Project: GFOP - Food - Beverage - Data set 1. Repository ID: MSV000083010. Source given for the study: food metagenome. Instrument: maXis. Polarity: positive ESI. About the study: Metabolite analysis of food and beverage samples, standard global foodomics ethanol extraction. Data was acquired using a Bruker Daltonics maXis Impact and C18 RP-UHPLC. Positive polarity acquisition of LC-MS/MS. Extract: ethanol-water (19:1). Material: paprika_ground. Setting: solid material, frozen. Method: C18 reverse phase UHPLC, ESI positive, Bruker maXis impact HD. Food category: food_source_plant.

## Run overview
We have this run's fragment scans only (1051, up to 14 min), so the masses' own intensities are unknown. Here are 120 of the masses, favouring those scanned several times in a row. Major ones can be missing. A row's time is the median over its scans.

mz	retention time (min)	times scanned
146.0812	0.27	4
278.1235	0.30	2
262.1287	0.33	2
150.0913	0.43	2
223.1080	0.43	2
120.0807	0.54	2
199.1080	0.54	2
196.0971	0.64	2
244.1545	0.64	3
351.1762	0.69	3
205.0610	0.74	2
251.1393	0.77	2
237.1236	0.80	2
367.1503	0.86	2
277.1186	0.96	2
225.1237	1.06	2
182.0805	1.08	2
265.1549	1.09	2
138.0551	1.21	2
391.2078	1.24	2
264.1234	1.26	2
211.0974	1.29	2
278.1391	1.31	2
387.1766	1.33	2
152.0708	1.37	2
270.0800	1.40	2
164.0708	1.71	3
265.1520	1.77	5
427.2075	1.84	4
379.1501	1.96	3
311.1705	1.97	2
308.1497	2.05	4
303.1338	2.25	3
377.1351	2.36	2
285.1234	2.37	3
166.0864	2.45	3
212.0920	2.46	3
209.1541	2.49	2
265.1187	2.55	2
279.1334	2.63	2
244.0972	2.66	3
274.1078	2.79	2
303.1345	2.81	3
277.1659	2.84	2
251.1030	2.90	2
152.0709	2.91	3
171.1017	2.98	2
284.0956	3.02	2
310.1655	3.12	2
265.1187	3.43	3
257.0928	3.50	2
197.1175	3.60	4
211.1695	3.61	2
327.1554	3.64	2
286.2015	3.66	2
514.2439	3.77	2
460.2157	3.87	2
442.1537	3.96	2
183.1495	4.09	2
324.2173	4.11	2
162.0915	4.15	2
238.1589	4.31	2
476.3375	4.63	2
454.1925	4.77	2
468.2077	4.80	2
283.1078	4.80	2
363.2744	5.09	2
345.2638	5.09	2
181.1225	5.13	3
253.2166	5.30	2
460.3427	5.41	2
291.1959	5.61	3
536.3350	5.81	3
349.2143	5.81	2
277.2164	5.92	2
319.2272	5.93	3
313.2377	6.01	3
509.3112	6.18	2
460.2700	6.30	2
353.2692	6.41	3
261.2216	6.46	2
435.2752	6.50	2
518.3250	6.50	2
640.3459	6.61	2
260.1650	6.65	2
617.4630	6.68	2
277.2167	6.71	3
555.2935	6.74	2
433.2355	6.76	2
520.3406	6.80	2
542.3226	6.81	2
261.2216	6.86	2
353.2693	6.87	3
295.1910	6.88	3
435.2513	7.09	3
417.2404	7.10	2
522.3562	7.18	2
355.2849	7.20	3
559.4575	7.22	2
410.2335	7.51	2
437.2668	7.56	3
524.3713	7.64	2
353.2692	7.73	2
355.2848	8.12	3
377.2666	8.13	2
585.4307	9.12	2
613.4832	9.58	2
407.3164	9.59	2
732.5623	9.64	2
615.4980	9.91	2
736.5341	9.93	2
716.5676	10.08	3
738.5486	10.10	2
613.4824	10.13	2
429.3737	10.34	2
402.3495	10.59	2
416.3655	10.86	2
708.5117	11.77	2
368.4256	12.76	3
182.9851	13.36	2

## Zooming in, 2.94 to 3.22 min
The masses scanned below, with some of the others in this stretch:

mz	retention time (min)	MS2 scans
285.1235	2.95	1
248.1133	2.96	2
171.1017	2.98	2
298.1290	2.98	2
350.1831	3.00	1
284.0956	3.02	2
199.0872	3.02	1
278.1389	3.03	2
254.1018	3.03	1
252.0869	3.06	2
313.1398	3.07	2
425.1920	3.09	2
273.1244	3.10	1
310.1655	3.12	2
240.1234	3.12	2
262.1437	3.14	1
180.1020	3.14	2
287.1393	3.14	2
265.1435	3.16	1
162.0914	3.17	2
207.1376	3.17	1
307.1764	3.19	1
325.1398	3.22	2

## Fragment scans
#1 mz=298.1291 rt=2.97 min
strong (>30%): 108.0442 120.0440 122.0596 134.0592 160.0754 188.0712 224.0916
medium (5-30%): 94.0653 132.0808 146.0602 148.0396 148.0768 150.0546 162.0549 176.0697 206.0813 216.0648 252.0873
Composition C14H20NO6+; not identified further. (p = 0.99).
Peaks: 94.0653: C6H8N+ | 108.0442: C6H6NO+ | 120.0440: C7H6NO+ | 122.0596: C7H8NO+ | 132.0808: C9H10N+ | 134.0592: C8H8NO+ | 146.0602: C9H8NO+ | 148.0396: C8H6NO2+ | 150.0546: C8H8NO2+ | 160.0754: C10H10NO+ | 162.0549: C9H8NO2+ | 176.0697: C10H10NO2+ | 188.0712: C11H10NO2+ | 206.0813: C11H12NO3+ loss of C3H8O3 | 216.0648: C12H10NO3+ | 224.0916: C11H14NO4+ loss of C3H6O2 | 252.0873: C12H14NO5+ loss of C2H6O

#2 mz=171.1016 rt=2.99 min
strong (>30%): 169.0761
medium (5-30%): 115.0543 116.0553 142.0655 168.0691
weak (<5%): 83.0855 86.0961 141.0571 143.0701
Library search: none. No formula scored well.

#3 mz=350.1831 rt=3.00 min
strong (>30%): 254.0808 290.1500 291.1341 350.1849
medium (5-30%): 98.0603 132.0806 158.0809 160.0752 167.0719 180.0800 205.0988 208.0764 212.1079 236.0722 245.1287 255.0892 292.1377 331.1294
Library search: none. No formula scored well. Fragments with one fitting formula: 158.0809 C7H12NO3+, 132.0806 C9H10N+, 98.0603 C5H8NO+.

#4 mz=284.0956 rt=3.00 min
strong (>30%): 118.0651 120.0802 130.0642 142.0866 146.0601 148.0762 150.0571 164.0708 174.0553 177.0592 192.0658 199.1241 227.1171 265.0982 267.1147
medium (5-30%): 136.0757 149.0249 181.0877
Ion C13H18NO4S+, likely [M+H]+ of C13H17NO4S; structure open. (p = 0.85). Class: Carboxylic acids and derivatives. This scan alone may not settle the call.
Peaks: 118.0651: C8H8N+ | 120.0802: C8H10N+ | 130.0642: C9H8N+ | 136.0757: C8H10NO+ | 142.0866: C7H12NO2+ | 146.0601: C9H8NO+ | 148.0762: C9H10NO+ | 164.0708: C9H10NO2+ | 174.0553: C10H8NO2+ | 181.0877: C13H11N+• | 192.0658: C10H10NO3+ loss of C3H8OS
Possible structures for C13H17NO4S [M+H]+ (probability): COc1cc(C=CCSCC(N)C(=O)O)ccc1O, p=11% | COc1cc(C=CCNC(CS)C(=O)O)ccc1O, p=3% | none of these, p=86%

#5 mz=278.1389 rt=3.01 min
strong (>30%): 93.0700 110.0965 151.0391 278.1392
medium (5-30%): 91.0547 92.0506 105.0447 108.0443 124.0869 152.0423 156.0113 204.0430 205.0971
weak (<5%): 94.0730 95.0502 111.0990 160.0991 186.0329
Best ion formula, uncertain: C15H20NO4+. This ion alone may not settle the call. (p = 0.78).
Peaks: 91.0547: C7H7+ | 93.0700: C7H9+ | 108.0443: C6H6NO+ | 110.0965: C7H12N+ | 151.0391: C8H7O3+ | 278.1392: precursor

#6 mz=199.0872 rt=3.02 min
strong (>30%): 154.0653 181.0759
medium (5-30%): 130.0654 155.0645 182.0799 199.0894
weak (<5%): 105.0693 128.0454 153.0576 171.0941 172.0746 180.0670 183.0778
Ion C12H11N2O+, likely [M+H]+ of C12H10N2O; structure open. (p = 0.97).
Peaks: 105.0693: C8H9+ loss of C4H2N2O | 130.0654: C9H8N+ loss of C3H3NO | 154.0653: C11H8N+ loss of CH3NO | 181.0759: C12H9N2+ loss of H2O
Possible structures for C12H10N2O [M+H]+ (probability): OCc1nccc2c1[nH]c1ccccc12, p=19% | 9H-pyrido[3,4-b]indol-3-ylmethanol, OCc1cc2c(cn1)[nH]c1ccccc12, p=12% | none of these, p=69%

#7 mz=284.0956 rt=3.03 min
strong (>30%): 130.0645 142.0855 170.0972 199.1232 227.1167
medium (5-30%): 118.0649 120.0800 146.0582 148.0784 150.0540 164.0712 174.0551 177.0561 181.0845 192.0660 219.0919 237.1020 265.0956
Ion C13H18NO4S+, likely [M+H]+ of C13H17NO4S; structure open. (p = 0.88). Class: Carboxylic acids and derivatives. This scan alone may not settle the call.
Peaks: 118.0649: C8H8N+ | 120.0800: C8H10N+ | 130.0645: C9H8N+ | 142.0855: C7H12NO2+ | 148.0784: C6H14NOS+ | 164.0712: C9H10NO2+ | 170.0972: C12H12N+ | 174.0551: C10H8NO2+ | 192.0660: C10H10NO3+ loss of C3H8OS
Possible structures for C13H17NO4S [M+H]+ (probability): COc1cc(C=CCSCC(N)C(=O)O)ccc1O, p=11% | COc1cc(C=CCNC(CS)C(=O)O)ccc1O, p=3% | none of these, p=86%

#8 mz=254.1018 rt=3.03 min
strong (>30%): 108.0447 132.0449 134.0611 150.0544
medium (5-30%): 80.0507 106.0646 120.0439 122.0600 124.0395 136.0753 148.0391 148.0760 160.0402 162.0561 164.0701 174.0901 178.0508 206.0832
Best ion formula, uncertain: C12H16NO5+. This scan alone may not settle the call. (p = 0.84).
Peaks: 106.0646: C7H8N+ | 108.0447: C6H6NO+ | 120.0439: C7H6NO+ | 122.0600: C7H8NO+ | 124.0395: C6H6NO2+ | 132.0449: C8H6NO+ | 136.0753: C8H10NO+ | 148.0391: C8H6NO2+ | 148.0760: C9H10NO+ | 150.0544: C8H8NO2+ | 160.0402: C9H6NO2+ | 164.0701: C9H10NO2+ loss of C3H6O3 | 178.0508: C9H8NO3+ loss of C3H8O2
Possible structures for C12H15NO5 [M+H]+ (probability): O=Cc1ccc2n1CC1(CC(O)C(CO)O1)OC2, p=11% | O=Cc1ccc2n1CC1(CC(O)C(O)CO1)OC2, p=8% | O=Cc1ccc2n1CC1(CC2)OC(O)C(CO)O1, p=4% | none of these, p=77%

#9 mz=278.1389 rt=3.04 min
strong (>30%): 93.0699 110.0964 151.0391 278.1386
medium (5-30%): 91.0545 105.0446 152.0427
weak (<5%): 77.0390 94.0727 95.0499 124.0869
Putatively Convolidine (C15H19NO4, [M+H]+): c1c(C(=O)OC2CC3CCC(C2)N3)ccc(O)c1OC. Class: Benzenoids / Benzene and substituted derivatives.
Peaks: 77.0390: C6H5+ phenyl | 91.0545: C7H7+ | 93.0699: C7H9+ | 110.0964: C7H12N+ | 151.0391: C8H7O3+ | 278.1386: precursor

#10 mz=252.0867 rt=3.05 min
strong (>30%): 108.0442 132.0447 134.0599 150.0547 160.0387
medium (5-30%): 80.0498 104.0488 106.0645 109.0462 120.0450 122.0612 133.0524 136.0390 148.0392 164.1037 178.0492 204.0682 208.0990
Ion C12H14NO5+, likely [M+H]+ of C12H13NO5; structure open. (p = 0.71).
Peaks: 80.0498: C5H6N+ | 104.0488: C7H6N+ | 106.0645: C7H8N+ | 108.0442: C6H6NO+ | 120.0450: C7H6NO+ | 132.0447: C8H6NO+ | 133.0524: C8H7NO+• | 134.0599: C8H8NO+ | 136.0390: C7H6NO2+ | 148.0392: C8H6NO2+ | 150.0547: C8H8NO2+ | 160.0387: C9H6NO2+ loss of C3H8O3 | 178.0492: C9H8NO3+ loss of C3H6O2
Possible structures for C12H13NO5 [M+H]+ (probability): CCOC(=O)CC1C(=O)OCc2ccc(C=O)n21 (in silico), p=9% | CCOC(=O)C1(C)Oc2ccccc2N(O)C1=O, p=4% | none of these, p=87%

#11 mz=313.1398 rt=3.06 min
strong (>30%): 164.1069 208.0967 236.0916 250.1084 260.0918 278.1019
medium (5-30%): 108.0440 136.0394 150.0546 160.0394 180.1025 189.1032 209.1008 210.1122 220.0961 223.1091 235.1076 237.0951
Ion C14H21N2O6+, likely [M+H]+ of C14H20N2O6; structure open. (p = 0.75).
Peaks: 108.0440: C6H6NO+ | 136.0394: C7H6NO2+ | 150.0546: C8H8NO2+ | 160.0394: C9H6NO2+ | 164.1069: C10H14NO+ | 180.1025: C10H14NO2+ | 189.1032: C11H13N2O+ | 208.0967: C11H14NO3+ | 210.1122: C11H16NO3+ | 220.0961: C12H14NO3+ loss of C2H7NO3 | 235.1076: C12H15N2O3+ loss of C2H6O3 | 236.0916: C12H14NO4+ loss of C2H7NO2 | 250.1084: C13H16NO4+ loss of CH5NO2 | 260.0918: C14H14NO4+ loss of 2 H2O + NH3 | 278.1019: C14H16NO5+ loss of H2O + NH3

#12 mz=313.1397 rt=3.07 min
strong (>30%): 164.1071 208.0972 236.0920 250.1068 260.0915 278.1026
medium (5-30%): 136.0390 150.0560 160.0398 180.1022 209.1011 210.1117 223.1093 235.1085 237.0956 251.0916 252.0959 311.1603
Composition C14H21N2O6+; not identified further. (p = 0.99). Class: Carboxylic acids and derivatives.
Peaks: 136.0390: C7H6NO2+ | 150.0560: C8H8NO2+ | 160.0398: C9H6NO2+ | 164.1071: C10H14NO+ | 180.1022: C10H14NO2+ | 208.0972: C11H14NO3+ | 210.1117: C11H16NO3+ | 235.1085: C12H15N2O3+ loss of C2H6O3 | 236.0920: C12H14NO4+ loss of C2H7NO2 | 250.1068: C13H16NO4+ loss of CH5NO2 | 251.0916: C13H15O5+ loss of CH6N2O | 260.0915: C14H14NO4+ loss of 2 H2O + NH3 | 278.1026: C14H16NO5+ loss of H2O + NH3

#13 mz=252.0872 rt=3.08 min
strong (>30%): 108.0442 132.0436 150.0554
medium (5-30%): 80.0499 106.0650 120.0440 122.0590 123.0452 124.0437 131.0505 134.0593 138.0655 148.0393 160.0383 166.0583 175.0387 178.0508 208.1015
Composition C12H14NO5+; not identified further. (p = 0.99).
Peaks: 80.0499: C5H6N+ | 106.0650: C7H8N+ | 108.0442: C6H6NO+ | 120.0440: C7H6NO+ | 132.0436: C8H6NO+ | 134.0593: C8H8NO+ | 148.0393: C8H6NO2+ | 150.0554: C8H8NO2+ | 175.0387: C10H7O3+ loss of C2H7NO2 | 178.0508: C9H8NO3+ loss of C3H6O2
Possible structures for C12H13NO5 [M+H]+ (probability): CCOC(=O)CC1C(=O)OCc2ccc(C=O)n21 (in silico), p=9% | CCOC(=O)C1(C)Oc2ccccc2N(O)C1=O, p=4% | none of these, p=87%

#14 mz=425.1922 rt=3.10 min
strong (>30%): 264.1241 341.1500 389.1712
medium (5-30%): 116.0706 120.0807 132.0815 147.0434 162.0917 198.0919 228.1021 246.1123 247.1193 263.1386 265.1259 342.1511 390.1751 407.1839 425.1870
Ion C20H29N2O8+, likely [M+H]+ of C20H28N2O8; structure open. (p = 0.99). Class: Carboxylic acids and derivatives.
Peaks: 116.0706: C5H10NO2+ | 120.0807: C8H10N+ | 132.0815: C9H10N+ | 147.0434: C9H7O2+ | 162.0917: C10H12NO+ | 198.0919: C13H12NO+ | 228.1021: C14H14NO2+ | 246.1123: C14H16NO3+ | 263.1386: C14H19N2O3+ | 264.1241: C14H18NO4+ | 341.1500: C19H21N2O4+ | 389.1712: C20H25N2O6+ loss of 2 H2O | 425.1870: precursor
Possible structures for C20H28N2O8 [M+H]+ (probability): O=C(CNC(Cc1ccccc1)C(=O)N1CCCC1C(=O)O)C(O)C(O)C(O)CO (in silico), p=19% | O=C(O)C1CCCN1C(=O)C(Cc1ccccc1)NCC1(O)OC(CO)C(O)C1O (in silico), p=4% | none of these, p=77%

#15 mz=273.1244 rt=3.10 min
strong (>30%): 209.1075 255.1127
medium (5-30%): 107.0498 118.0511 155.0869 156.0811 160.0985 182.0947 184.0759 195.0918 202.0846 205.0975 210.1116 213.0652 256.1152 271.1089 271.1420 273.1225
Ion C15H17N2O3+, likely [M+H]+ of C15H16N2O3; structure open. (p = 0.91). Class: Carboxylic acids and derivatives.
Peaks: 107.0498: C7H7O+ | 156.0811: C11H10N+ | 182.0947: C10H14O3+• | 184.0759: C12H10NO+ loss of C3H7NO2 | 195.0918: C13H11N2+ loss of C2H6O3 | 205.0975: C11H13N2O2+ loss of C4H4O | 209.1075: C14H13N2+ loss of CH2O2 + H2O | 213.0652: C12H9N2O2+ loss of C3H8O | 255.1127: C15H15N2O2+ loss of H2O | 273.1225: precursor

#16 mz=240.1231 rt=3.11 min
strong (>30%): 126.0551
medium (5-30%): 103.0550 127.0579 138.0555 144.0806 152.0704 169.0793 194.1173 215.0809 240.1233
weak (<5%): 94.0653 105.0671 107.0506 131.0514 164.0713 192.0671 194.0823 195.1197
Ion C12H18NO4+, likely [M+H]+ of C12H17NO4; structure open. (p = 0.93). Class: Carboxylic acids and derivatives. This scan alone may not settle the call.
Peaks: 103.0550: C8H7+ | 126.0551: C6H8NO2+ | 138.0555: C7H8NO2+ | 144.0806: C10H10N+ | 152.0704: C8H10NO2+ loss of C4H8O2 | 194.1173: C11H16NO2+ loss of CH2O2 | 240.1233: precursor
Possible structures for C12H17NO4 [M+H]+ (probability): Cc1c(O)c(=O)ccn1C(CC(C)C)C(=O)O, p=12% | Cc1cc(O)cc(=O)n1C(CC(C)C)C(=O)O, p=9% | CCC(C)C(C(=O)O)n1ccc(=O)c(O)c1C, p=4% | none of these, p=75%

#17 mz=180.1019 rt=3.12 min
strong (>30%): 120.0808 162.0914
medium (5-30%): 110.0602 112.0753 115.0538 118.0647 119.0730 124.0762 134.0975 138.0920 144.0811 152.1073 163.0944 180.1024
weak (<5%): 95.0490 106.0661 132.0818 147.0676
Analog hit: 5-acetyl-2,6-dimethyl-2,3-dihydro-1H-pyridin-4-one | CC(=O)C1=C(C)NC(C)CC1=O | [M+H]+ | delta +12.0000 | +C. (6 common, 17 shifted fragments) Ion C10H14NO2+, neutral C10H13NO2. Treat the relationship as a lead only.
Peaks: 95.0490: C6H7O+ loss of C4H7NO | 106.0661: C7H8N+ loss of C3H6O2 | 115.0538: C9H7+ | 118.0647: C8H8N+ loss of C2H6O2 | 120.0808: C8H10N+ loss of C2H4O2 | 132.0818: C9H10N+ loss of CH4O2 | 138.0920: C8H12NO+ loss of C2H2O | 144.0811: C10H10N+ loss of 2 H2O | 162.0914: C10H12NO+ loss of H2O | 180.1024: precursor

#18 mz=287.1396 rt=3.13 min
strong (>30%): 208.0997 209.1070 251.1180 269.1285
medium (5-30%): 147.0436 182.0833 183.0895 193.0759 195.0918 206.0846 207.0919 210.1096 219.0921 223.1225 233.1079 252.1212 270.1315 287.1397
Ion C16H19N2O3+, likely [M+H]+ of C16H18N2O3; structure open. (p = 1.00). Class: Harmala alkaloids.
Peaks: 147.0436: C9H7O2+ | 182.0833: C12H10N2+• | 193.0759: C13H9N2+ | 195.0918: C13H11N2+ loss of C3H8O3 | 206.0846: C14H10N2+• | 207.0919: C14H11N2+ | 208.0997: C14H12N2+• | 209.1070: C14H13N2+ loss of C2H6O3 | 219.0921: C15H11N2+ | 223.1225: C15H15N2+ loss of CH2O2 + H2O | 233.1079: C16H13N2+ loss of 3 H2O | 251.1180: C16H15N2O+ loss of 2 H2O | 269.1285: C16H17N2O2+ loss of H2O | 287.1397: precursor
Possible structures for C16H18N2O3 [M+H]+ (probability): 5-(9H-pyrido[3,4-b]indol-1-yl)pentane-1,2,5-triol, OCC(O)CCC(O)c1nccc2c1[nH]c1ccccc12 (in silico), p=7% | CC(C(O)CO)C(O)c1nccc2c1[nH]c1ccccc12 (in silico), p=5% | OCC(O)C(O)CCc1nccc2c1[nH]c1ccccc12 (in silico), p=3% | none of these, p=85%

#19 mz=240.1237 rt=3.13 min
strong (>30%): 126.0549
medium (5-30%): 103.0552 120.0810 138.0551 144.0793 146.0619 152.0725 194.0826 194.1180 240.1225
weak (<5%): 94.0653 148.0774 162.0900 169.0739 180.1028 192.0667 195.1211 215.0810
Ion C12H18NO4+, likely [M+H]+ of C12H17NO4; structure open. (p = 0.92). Class: Carboxylic acids and derivatives. This scan alone may not settle the call.
Peaks: 103.0552: C8H7+ | 120.0810: C8H10N+ | 126.0549: C6H8NO2+ | 138.0551: C7H8NO2+ | 194.1180: C11H16NO2+ loss of CH2O2 | 240.1225: precursor
Possible structures for C12H17NO4 [M+H]+ (probability): Cc1c(O)c(=O)ccn1C(CC(C)C)C(=O)O, p=12% | Cc1cc(O)cc(=O)n1C(CC(C)C)C(=O)O, p=9% | CCC(C)C(C(=O)O)n1ccc(=O)c(O)c1C, p=4% | none of these, p=75%

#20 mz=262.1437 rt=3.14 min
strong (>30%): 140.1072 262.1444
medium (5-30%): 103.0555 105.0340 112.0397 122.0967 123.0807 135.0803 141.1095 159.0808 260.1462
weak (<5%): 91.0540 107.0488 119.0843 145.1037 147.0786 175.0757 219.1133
Ion C15H20NO3+, likely [M+H]+ of C15H19NO3; structure open. (p = 0.90). Class: Benzene and substituted derivatives.
Peaks: 91.0540: C7H7+ | 105.0340: C7H5O+ | 112.0397: C5H6NO2+ | 122.0967: C8H12N+ | 123.0807: C8H11O+ | 135.0803: C9H11O+ | 140.1072: C8H14NO+ | 159.0808: C11H11O+ | 175.0757: C11H11O2+ loss of C4H9NO | 262.1444: precursor
Possible structures for C15H19NO3 [M+H]+ (probability): CN1C2CC(O)CC1C(OC(=O)c1ccccc1)C2, p=9% | CN1C2CC(OC(=O)c3ccccc3)CC1C(O)C2, p=6% | Hydroxytropacocaine, CN1C2CCC1(O)CC(OC(=O)c1ccccc1)C2, p=3% | none of these, p=82%

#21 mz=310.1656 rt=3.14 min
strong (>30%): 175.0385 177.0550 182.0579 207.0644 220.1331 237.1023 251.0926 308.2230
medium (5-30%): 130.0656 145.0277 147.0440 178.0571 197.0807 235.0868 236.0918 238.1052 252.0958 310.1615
Best ion formula, uncertain: C16H24NO5+.

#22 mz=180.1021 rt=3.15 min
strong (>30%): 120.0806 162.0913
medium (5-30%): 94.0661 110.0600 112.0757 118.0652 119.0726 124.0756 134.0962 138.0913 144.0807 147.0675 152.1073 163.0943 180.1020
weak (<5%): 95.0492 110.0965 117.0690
Ion C10H14NO2+, likely [M+H]+ of C10H13NO2; structure open. (p = 0.96).
Peaks: 94.0661: C6H8N+ loss of C4H6O2 | 95.0492: C6H7O+ loss of C4H7NO | 110.0600: C6H8NO+ loss of C4H6O | 110.0965: C7H12N+ loss of C3H2O2 | 112.0757: C6H10NO+ loss of C4H4O | 117.0690: C9H9+ loss of CH5NO2 | 118.0652: C8H8N+ loss of C2H6O2 | 119.0726: C8H9N+• | 120.0806: C8H10N+ loss of C2H4O2 | 124.0756: C7H10NO+ loss of C3H4O | 134.0962: C9H12N+ loss of CH2O2 | 138.0913: C8H12NO+ loss of C2H2O | 144.0807: C10H10N+ loss of 2 H2O | 152.1073: C9H14NO+ loss of CO | 162.0913: C10H12NO+ loss of H2O | 180.1020: precursor

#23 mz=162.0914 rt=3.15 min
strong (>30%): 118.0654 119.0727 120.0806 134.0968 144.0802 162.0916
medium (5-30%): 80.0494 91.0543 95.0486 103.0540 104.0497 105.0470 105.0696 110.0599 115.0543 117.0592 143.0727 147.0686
Comes out with scan 17, and the two masses fit one molecule, C10H13NO2, as [M+H]+ there and [M+H-H2O]+ here. The ion is then C10H12NO+.
Peaks: 80.0494: C5H6N+ loss of C5H6O | 91.0543: C7H7+ loss of C3H5NO | 95.0486: C6H7O+ loss of C4H5N | 103.0540: C8H7+ loss of C2H5NO | 104.0497: C7H6N+ loss of C3H6O | 105.0696: C8H9+ loss of C2H3NO | 110.0599: C6H8NO+ loss of C4H4 | 115.0543: C9H7+ loss of CH5NO | 118.0654: C8H8N+ loss of C2H4O | 119.0727: C8H9N+• | 120.0806: C8H10N+ loss of C2H2O | 134.0968: C9H12N+ loss of CO | 143.0727: C10H9N+• | 144.0802: C10H10N+ loss of H2O | 147.0686: C9H9NO+• | 162.0916: precursor

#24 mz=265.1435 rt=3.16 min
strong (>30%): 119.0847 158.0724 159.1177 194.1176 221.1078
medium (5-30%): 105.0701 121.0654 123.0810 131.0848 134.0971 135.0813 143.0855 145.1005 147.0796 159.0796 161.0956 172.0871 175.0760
Ion C15H21O4+, likely [M+H]+ of C15H20O4; structure open.

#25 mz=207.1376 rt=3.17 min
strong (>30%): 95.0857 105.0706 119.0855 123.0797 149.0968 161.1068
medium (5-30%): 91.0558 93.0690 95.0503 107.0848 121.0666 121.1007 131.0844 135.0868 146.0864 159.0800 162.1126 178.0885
Best ion formula, uncertain: C13H19O2+. This ion alone may not settle the call. (p = 0.79).
Peaks: 93.0690: C7H9+ | 95.0857: C7H11+ | 105.0706: C8H9+ | 107.0848: C8H11+ | 119.0855: C9H11+ loss of C4H8O2 | 121.1007: C9H13+ loss of C4H6O2 | 123.0797: C8H11O+ loss of C5H8O | 149.0968: C10H13O+ loss of C3H6O | 159.0800: C11H11O+

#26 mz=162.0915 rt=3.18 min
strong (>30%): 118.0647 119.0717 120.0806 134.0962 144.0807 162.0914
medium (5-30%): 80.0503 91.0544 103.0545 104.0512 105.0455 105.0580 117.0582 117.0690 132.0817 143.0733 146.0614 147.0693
Elutes with scan 17, and together they fit one molecule, C10H13NO2, as [M+H]+ there and [M+H-H2O]+ here. The ion is then C10H12NO+.
Peaks: 80.0503: C5H6N+ loss of C5H6O | 91.0544: C7H7+ loss of C3H5NO | 103.0545: C8H7+ loss of C2H5NO | 105.0580: C7H7N+• | 117.0582: C8H7N+• | 117.0690: C9H9+ loss of CH3NO | 118.0647: C8H8N+ loss of C2H4O | 120.0806: C8H10N+ loss of C2H2O | 132.0817: C9H10N+ loss of CH2O | 134.0962: C9H12N+ loss of CO | 143.0733: C10H9N+• | 144.0807: C10H10N+ loss of H2O | 162.0914: precursor

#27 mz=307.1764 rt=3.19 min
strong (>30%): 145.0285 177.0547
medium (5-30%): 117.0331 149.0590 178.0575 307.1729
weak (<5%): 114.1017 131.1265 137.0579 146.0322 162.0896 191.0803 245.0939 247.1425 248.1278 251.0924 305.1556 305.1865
[M+H]+ of C15H22N4O3; best candidate, uncertain: Feruloyl agmatine, COc1cc(C=CC(=O)NCCCCNC(=N)N)ccc1O. (p = 0.56). Class: Cinnamic acids and derivatives.
Peaks: 117.0331: C8H5O+ | 145.0285: C9H5O2+ | 149.0590: C9H9O2+ | 177.0547: C10H9O3+ | 248.1278: C14H18NO3+ loss of CH5N3
Possible structures for C15H22N4O3 [M+H]+ (probability): Feruloyl agmatine, COc1cc(C=CC(=O)NCCCCNC(=N)N)ccc1O, p=56% | none of these, p=44%

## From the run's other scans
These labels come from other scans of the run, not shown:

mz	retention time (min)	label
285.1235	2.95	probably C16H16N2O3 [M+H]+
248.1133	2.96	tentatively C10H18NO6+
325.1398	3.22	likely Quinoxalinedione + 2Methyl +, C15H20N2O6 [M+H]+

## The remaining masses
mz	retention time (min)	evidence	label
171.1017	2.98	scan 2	unlabelled
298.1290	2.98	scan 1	C14H20NO6+
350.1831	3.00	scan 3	unlabelled
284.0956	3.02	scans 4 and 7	probably C13H17NO4S [M+H]+
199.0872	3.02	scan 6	probably C12H10N2O [M+H]+
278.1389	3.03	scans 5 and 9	putatively Convolidine, C15H19NO4 [M+H]+
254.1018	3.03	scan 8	tentatively C12H16NO5+
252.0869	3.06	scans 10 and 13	probably C12H13NO5 [M+H]+
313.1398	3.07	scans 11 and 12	probably C14H20N2O6 [M+H]+
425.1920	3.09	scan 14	probably C20H28N2O8 [M+H]+
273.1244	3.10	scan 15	probably C15H16N2O3 [M+H]+
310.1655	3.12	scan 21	tentatively C16H24NO5+
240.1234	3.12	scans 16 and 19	probably C12H17NO4 [M+H]+
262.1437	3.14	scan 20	probably C15H19NO3 [M+H]+
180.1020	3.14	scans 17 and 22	probably C10H13NO2 [M+H]+
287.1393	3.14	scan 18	probably C16H18N2O3 [M+H]+
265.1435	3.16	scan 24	probably C15H20O4 [M+H]+
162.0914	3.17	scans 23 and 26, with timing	probably [M+H-H2O]+ of the molecule that gives 180.1020 (C10H13NO2)
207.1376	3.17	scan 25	tentatively C13H19O2+
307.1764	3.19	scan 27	tentatively Feruloyl agmatine, C15H22N4O3 [M+H]+

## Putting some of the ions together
- At 3.14 min, 2 masses probably come from one molecule, C10H13NO2: 180.1020 [M+H]+ and 162.0914 [M+H-H2O]+.